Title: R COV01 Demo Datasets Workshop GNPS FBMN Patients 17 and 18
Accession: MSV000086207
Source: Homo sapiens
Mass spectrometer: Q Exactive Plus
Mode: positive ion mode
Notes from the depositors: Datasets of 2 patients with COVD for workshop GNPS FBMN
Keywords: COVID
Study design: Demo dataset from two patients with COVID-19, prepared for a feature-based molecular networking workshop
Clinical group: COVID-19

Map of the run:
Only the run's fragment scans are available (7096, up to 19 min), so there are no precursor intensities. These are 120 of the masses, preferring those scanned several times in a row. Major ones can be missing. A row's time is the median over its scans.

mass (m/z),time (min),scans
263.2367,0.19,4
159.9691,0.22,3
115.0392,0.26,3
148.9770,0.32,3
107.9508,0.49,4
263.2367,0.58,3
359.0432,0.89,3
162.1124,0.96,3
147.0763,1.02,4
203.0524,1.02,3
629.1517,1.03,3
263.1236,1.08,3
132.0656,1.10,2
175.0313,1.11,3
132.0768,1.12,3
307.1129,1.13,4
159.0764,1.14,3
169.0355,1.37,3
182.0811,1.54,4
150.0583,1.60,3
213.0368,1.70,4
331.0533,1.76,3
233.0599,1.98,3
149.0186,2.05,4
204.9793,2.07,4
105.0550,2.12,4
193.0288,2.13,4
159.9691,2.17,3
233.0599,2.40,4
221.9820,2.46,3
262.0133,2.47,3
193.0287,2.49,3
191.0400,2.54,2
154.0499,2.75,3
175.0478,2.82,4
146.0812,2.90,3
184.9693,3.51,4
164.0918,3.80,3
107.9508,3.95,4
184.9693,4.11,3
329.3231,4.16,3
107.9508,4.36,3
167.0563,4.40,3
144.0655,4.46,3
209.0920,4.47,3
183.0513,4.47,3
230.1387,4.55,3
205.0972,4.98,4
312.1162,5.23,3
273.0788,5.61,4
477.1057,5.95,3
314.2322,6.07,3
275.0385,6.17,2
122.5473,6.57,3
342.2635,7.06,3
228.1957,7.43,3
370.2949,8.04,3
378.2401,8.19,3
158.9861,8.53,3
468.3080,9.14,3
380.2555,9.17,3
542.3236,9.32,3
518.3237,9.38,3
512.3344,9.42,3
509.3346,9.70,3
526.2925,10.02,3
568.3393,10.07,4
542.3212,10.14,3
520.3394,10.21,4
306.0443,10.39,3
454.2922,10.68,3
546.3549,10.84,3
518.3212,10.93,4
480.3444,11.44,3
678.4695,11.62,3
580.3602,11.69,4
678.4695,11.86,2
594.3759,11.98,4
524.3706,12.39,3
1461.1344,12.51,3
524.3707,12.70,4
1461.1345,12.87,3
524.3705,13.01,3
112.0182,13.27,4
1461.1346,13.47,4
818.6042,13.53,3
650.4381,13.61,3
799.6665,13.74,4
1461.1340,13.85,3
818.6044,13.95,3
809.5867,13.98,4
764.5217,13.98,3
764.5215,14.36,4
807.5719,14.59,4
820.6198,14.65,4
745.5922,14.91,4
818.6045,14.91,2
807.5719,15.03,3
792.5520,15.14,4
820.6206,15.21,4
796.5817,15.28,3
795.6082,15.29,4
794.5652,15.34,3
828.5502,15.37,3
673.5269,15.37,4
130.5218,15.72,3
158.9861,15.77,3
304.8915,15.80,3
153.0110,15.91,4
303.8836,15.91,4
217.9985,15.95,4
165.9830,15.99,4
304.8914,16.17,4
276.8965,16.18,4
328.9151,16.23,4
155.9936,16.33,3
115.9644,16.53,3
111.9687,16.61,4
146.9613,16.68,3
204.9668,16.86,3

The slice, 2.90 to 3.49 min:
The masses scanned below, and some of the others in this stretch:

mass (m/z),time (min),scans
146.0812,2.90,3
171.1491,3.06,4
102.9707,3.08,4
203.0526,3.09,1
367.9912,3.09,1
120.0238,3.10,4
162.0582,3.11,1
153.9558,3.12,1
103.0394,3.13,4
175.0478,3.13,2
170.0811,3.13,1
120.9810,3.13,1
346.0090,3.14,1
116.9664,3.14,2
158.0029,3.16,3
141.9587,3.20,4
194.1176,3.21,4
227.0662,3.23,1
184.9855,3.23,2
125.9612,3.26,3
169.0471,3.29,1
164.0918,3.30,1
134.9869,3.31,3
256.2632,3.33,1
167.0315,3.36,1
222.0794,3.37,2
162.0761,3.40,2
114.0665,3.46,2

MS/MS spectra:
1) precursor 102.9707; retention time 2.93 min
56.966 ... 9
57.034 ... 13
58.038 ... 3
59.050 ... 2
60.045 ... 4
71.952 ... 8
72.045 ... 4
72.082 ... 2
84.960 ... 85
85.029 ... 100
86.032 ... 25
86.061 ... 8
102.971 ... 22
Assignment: Neutral losses: H2O to 84.960.

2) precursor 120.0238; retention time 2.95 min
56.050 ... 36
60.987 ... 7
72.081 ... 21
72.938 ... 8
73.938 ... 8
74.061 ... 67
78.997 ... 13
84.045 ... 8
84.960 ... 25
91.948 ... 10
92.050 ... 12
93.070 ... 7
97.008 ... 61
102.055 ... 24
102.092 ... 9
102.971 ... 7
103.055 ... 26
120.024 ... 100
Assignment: Not annotated.

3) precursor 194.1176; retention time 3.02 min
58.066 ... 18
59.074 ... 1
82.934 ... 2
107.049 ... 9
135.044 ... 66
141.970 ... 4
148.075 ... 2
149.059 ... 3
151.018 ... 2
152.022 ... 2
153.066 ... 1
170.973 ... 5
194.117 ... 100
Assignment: [M]+ of C11H16NO2; a weak lead is (4-carboxyphenyl)methyl-trimethylazanium, C[N+](C)(C)Cc1ccc(C(=O)O)cc1 or something close to it. (p = 0.52).
Chance of each structure for C11H16NO2 [M]+: (4-carboxyphenyl)methyl-trimethylazanium, C[N+](C)(C)Cc1ccc(C(=O)O)cc1: 0.39 | (3-carboxyphenyl)methyl-trimethylazanium, C[N+](C)(C)Cc1cccc(C(=O)O)c1: 0.06 | something else: 0.55
Fragment ions: 58.066 = C3H8N+ | 107.049 = C7H7O+ (C4H9NO lost) | 135.044 = C8H7O2+ (C3H9N lost) | 149.059 = C9H9O2+ (C2H7N lost) | 194.117 = C11H16NO2+ (precursor)

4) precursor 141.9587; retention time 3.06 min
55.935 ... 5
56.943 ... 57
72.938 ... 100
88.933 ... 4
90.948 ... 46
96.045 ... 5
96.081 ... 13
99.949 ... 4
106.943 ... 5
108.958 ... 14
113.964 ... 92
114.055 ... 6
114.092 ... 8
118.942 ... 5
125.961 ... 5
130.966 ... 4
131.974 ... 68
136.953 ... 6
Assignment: Likely inorganic or metal-containing ion. (p = 0.80)

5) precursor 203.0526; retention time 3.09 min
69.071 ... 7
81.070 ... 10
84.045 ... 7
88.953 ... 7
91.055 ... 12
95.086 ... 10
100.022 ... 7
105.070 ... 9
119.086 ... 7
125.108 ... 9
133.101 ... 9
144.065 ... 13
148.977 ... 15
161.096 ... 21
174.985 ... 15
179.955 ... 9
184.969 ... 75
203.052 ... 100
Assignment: Low-mass fragments fit 105.070 C8H9+, 91.055 C7H7+, 84.045 C4H6NO+. Commonly read as 91.055 (benzyl or tropylium), though other structures fit.

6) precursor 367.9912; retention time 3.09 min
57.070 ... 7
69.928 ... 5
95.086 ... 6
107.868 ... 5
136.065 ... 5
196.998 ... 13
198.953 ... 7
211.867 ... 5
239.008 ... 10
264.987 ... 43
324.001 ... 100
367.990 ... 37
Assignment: Reads as iron adduct ion (FeC9H14NO11+). (p = 0.80)

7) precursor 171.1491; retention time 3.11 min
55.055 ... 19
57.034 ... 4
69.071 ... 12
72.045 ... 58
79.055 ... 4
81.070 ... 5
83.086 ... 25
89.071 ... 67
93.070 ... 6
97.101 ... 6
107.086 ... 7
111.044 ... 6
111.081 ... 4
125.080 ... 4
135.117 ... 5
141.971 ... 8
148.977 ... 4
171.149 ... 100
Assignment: [M+H]+ of C9H18N2O; best candidate, uncertain: 3-Cyclohexyl-1,1-dimethylurea, CN(C)C(=O)NC1CCCCC1. (p = 0.60).
Chance of each structure for C9H18N2O [M+H]+: 3-Cyclohexyl-1,1-dimethylurea, CN(C)C(=O)NC1CCCCC1: 0.60 | something else: 0.40
Fragment ions: 55.055 = C4H7+ | 57.034 = C3H5O+ | 69.071 = C5H9+ | 72.045 = C3H6NO+ (C6H13N lost) | 79.055 = C6H7+ | 81.070 = C6H9+ (C3H10N2O lost) | 83.086 = C6H11+ (C3H8N2O lost) | 89.071 = C3H9N2O+ (C6H10 lost) | 93.070 = C7H9+ | 97.101 = C7H13+ (C2H6N2O lost) | 107.086 = C8H11+ | 111.081 = C7H11O+ (C2H8N2 lost) | 171.149 = C9H19N2O+ (precursor)

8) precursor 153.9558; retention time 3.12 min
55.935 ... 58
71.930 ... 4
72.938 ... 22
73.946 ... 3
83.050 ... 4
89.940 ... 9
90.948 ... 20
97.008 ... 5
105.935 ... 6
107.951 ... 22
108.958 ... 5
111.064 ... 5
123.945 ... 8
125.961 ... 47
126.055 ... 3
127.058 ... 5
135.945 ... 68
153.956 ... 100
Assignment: Reads as iron adduct ion (FeC2H5NO2Na+). (p = 0.97)

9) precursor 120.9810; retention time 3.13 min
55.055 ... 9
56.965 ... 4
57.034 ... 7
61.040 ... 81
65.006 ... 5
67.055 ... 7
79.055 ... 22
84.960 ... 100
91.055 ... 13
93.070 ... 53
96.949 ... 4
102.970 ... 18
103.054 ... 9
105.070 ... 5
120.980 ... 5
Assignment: Neutral losses: H2O to 102.970, 2 H2O to 84.960.

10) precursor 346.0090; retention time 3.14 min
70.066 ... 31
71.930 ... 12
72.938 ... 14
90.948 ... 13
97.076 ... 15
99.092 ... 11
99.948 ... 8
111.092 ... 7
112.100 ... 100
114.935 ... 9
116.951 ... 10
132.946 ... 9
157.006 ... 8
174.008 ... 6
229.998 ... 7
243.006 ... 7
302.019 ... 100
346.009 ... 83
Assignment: Reads as iron adduct ion (FeC10H14N2O8+). (p = 0.67)

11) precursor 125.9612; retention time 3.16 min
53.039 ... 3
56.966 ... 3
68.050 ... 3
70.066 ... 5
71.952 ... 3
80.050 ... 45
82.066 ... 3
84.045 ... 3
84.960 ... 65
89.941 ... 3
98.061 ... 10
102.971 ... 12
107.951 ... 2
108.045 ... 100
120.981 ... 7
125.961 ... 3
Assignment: No annotation.

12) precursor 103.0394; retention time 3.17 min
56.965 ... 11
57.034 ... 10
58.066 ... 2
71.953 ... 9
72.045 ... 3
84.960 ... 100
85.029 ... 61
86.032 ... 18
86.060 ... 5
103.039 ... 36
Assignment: C4H7O3+; most likely C4H6O3 as [M+H]+. No structure assigned. Some main peaks are unassigned, so the spectrum may be mixed.

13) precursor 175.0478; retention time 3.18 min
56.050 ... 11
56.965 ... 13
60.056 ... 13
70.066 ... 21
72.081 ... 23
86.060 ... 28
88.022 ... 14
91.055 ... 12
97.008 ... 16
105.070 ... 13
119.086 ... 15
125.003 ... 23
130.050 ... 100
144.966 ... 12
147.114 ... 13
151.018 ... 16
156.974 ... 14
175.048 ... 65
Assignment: Ion formula probably C7H8N2NaO2+. This ion alone may not settle the call.

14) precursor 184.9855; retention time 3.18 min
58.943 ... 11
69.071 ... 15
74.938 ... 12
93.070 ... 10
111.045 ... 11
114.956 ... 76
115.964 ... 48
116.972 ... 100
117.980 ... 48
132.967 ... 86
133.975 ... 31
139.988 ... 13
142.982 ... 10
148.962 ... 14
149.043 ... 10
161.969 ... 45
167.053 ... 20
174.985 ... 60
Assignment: Likely inorganic or metal-containing ion. (p = 0.80)

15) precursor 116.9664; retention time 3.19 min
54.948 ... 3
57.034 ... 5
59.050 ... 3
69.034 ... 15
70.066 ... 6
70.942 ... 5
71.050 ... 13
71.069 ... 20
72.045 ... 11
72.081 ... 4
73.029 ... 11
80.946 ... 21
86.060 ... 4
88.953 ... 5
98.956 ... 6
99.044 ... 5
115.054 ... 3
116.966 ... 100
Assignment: Neutral losses: H2O to 98.956, 2 H2O to 80.946.

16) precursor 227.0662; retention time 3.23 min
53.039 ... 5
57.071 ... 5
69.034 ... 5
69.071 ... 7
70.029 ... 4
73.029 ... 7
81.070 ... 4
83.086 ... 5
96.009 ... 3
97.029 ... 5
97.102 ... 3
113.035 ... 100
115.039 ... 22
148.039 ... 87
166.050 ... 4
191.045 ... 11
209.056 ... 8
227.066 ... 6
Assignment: C9H11N2O5+; most likely C9H10N2O5 as [M+H]+. No structure assigned. (p = 0.78).
Chance of each structure for C9H10N2O5 [M+H]+: O=c1ccn(C2=CC(O)C(CO)O2)c(=O)[nH]1: 0.16 | O=c1ccn(C2OC(CO)=CC2O)c(=O)[nH]1: 0.12 | O=c1ccn2c(n1)OCC1OC2C(O)C1O: 0.04 | O=c1ccn2c(n1)OC1C(CO)OC2C1O: 0.03 | something else: 0.65
Fragment ions: 53.039 = C4H5+ | 69.034 = C4H5O+ | 69.071 = C5H9+ | 70.029 = C3H4NO+ | 73.029 = C3H5O2+ | 81.070 = C6H9+ | 83.086 = C6H11+ | 97.029 = C5H5O2+ | 113.035 = C4H5N2O2+ | 148.039 = C8H6NO2+ (CH5NO3 lost) | 166.050 = C8H8NO3+ (CH3NO2 lost) | 191.045 = C9H7N2O3+ (2 H2O lost) | 209.056 = C9H9N2O4+ (H2O lost) | 227.066 = C9H11N2O5+ (precursor)

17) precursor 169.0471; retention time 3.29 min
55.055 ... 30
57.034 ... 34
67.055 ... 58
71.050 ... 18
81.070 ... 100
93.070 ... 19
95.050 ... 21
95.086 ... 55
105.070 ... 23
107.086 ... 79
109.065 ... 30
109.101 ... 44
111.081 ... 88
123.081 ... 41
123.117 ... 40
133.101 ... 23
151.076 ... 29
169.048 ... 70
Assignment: Ion formula probably C6H10NaO4+.

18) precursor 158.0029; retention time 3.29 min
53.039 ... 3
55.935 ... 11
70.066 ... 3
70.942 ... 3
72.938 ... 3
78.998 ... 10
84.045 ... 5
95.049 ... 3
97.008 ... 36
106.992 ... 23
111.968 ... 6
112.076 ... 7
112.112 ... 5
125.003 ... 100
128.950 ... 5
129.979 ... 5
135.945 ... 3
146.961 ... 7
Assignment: Unknown.

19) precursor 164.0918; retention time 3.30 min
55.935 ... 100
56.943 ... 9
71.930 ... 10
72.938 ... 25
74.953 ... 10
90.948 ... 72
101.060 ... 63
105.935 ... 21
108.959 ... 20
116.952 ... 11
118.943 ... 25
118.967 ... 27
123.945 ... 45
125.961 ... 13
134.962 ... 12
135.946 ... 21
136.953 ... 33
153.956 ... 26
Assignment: C6H14NO4+; most likely C6H10O4 as [M+NH4]+. No structure assigned. Some main peaks are unassigned, so the spectrum may be mixed.

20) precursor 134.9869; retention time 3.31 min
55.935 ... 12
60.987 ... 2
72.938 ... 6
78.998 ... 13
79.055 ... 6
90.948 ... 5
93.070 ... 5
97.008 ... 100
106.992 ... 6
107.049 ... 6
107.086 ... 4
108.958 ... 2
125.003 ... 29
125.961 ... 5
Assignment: Not annotated.

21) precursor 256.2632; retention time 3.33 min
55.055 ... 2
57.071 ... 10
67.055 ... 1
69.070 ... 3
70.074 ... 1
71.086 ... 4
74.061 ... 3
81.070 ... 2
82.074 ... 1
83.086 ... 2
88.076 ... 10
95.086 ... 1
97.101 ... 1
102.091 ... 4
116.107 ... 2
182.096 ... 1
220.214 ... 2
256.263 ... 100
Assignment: Likely Palmitamide, CCCCCCCCCCCCCCCC(N)=O or a close isomer (C16H33NO, [M+H]+). (p = 0.86). Likely class: Fatty Acyls.
Chance of each structure for C16H33NO [M+H]+: Palmitamide, CCCCCCCCCCCCCCCC(N)=O: 0.43 | something else: 0.57
Fragment ions: 55.055 = C4H7+ | 57.071 = C4H9+ | 67.055 = C5H7+ | 69.070 = C5H9+ | 71.086 = C5H11+ | 74.061 = C3H8NO+ | 81.070 = C6H9+ | 83.086 = C6H11+ | 88.076 = C4H10NO+ | 95.086 = C7H11+ | 97.101 = C7H13+ | 102.091 = C5H12NO+ | 116.107 = C6H14NO+ | 256.263 = C16H34NO+ (precursor)

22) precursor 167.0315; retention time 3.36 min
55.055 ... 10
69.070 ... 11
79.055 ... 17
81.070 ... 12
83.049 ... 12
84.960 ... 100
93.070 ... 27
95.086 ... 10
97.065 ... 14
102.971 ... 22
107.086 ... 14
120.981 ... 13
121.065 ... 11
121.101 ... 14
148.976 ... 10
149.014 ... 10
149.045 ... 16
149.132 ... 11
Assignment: Ion formula probably C6H8NaO4+. This ion alone may not settle the call. Some main peaks are unassigned, so the spectrum may be mixed.

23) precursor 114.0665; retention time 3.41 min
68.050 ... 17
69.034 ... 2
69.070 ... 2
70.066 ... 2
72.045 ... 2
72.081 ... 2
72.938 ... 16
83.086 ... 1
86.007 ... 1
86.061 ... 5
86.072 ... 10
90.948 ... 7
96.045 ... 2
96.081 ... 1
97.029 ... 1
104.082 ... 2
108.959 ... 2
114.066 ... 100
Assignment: Ion formula probably C4H8N3O+.

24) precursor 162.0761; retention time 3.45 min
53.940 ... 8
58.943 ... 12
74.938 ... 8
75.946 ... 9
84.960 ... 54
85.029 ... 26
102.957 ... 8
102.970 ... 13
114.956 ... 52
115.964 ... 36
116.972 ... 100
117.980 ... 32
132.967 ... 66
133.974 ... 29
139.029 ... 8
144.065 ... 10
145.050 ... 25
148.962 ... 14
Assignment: Ion formula probably C6H12NO4+. Some main peaks are unassigned, so the spectrum may be mixed.

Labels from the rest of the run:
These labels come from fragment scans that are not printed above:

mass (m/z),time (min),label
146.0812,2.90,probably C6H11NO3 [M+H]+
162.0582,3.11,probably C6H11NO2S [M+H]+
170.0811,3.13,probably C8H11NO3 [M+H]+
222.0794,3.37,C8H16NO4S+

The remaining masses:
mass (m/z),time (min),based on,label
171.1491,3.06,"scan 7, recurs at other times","tentatively 3-Cyclohexyl-1,1-dimethylurea, C9H18N2O [M+H]+ (perhaps background, or a peak's tail)"
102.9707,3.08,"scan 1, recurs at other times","unlabelled (perhaps background, or a peak's tail)"
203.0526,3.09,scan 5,unlabelled
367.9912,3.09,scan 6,probably an iron adduct ion
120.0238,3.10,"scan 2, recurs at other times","unlabelled (perhaps background, or a peak's tail)"
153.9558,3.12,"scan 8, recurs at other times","probably an iron adduct ion (perhaps background, or a peak's tail)"
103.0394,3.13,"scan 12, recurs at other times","probably C4H6O3 [M+H]+ (the spectrum may be mixed) (perhaps background, or a peak's tail)"
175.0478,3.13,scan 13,tentatively C7H8N2NaO2+
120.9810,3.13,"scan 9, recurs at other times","unlabelled (perhaps background, or a peak's tail)"
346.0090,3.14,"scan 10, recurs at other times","probably an iron adduct ion (perhaps background, or a peak's tail)"
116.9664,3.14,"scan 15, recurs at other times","unlabelled (perhaps background, or a peak's tail)"
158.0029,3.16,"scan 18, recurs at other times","unlabelled (perhaps background, or a peak's tail)"
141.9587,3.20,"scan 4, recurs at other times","probably an inorganic or metal-containing ion (perhaps background, or a peak's tail)"
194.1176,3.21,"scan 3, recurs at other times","tentatively (4-carboxyphenyl)methyl-trimethylazanium or an isomer, C11H16NO2 [M]+, usually a lab contaminant (perhaps background, or a peak's tail)"
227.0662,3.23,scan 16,probably C9H10N2O5 [M+H]+
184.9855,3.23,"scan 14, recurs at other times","probably an inorganic or metal-containing ion (perhaps background, or a peak's tail)"
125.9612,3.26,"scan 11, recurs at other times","unlabelled (perhaps background, or a peak's tail)"
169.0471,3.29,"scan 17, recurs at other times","tentatively C6H10NaO4+ (perhaps background, or a peak's tail)"
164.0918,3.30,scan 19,probably C6H10O4 [M+NH4]+ (the spectrum may be mixed)
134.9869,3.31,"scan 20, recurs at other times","unlabelled (perhaps background, or a peak's tail)"
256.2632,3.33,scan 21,"likely Palmitamide or an isomer, C16H33NO [M+H]+, usually a lab contaminant"
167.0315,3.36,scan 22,tentatively C6H8NaO4+ (the spectrum may be mixed)
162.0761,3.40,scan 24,tentatively C6H12NO4+ (the spectrum may be mixed)
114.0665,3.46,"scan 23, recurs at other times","tentatively C4H8N3O+ (perhaps background, or a peak's tail)"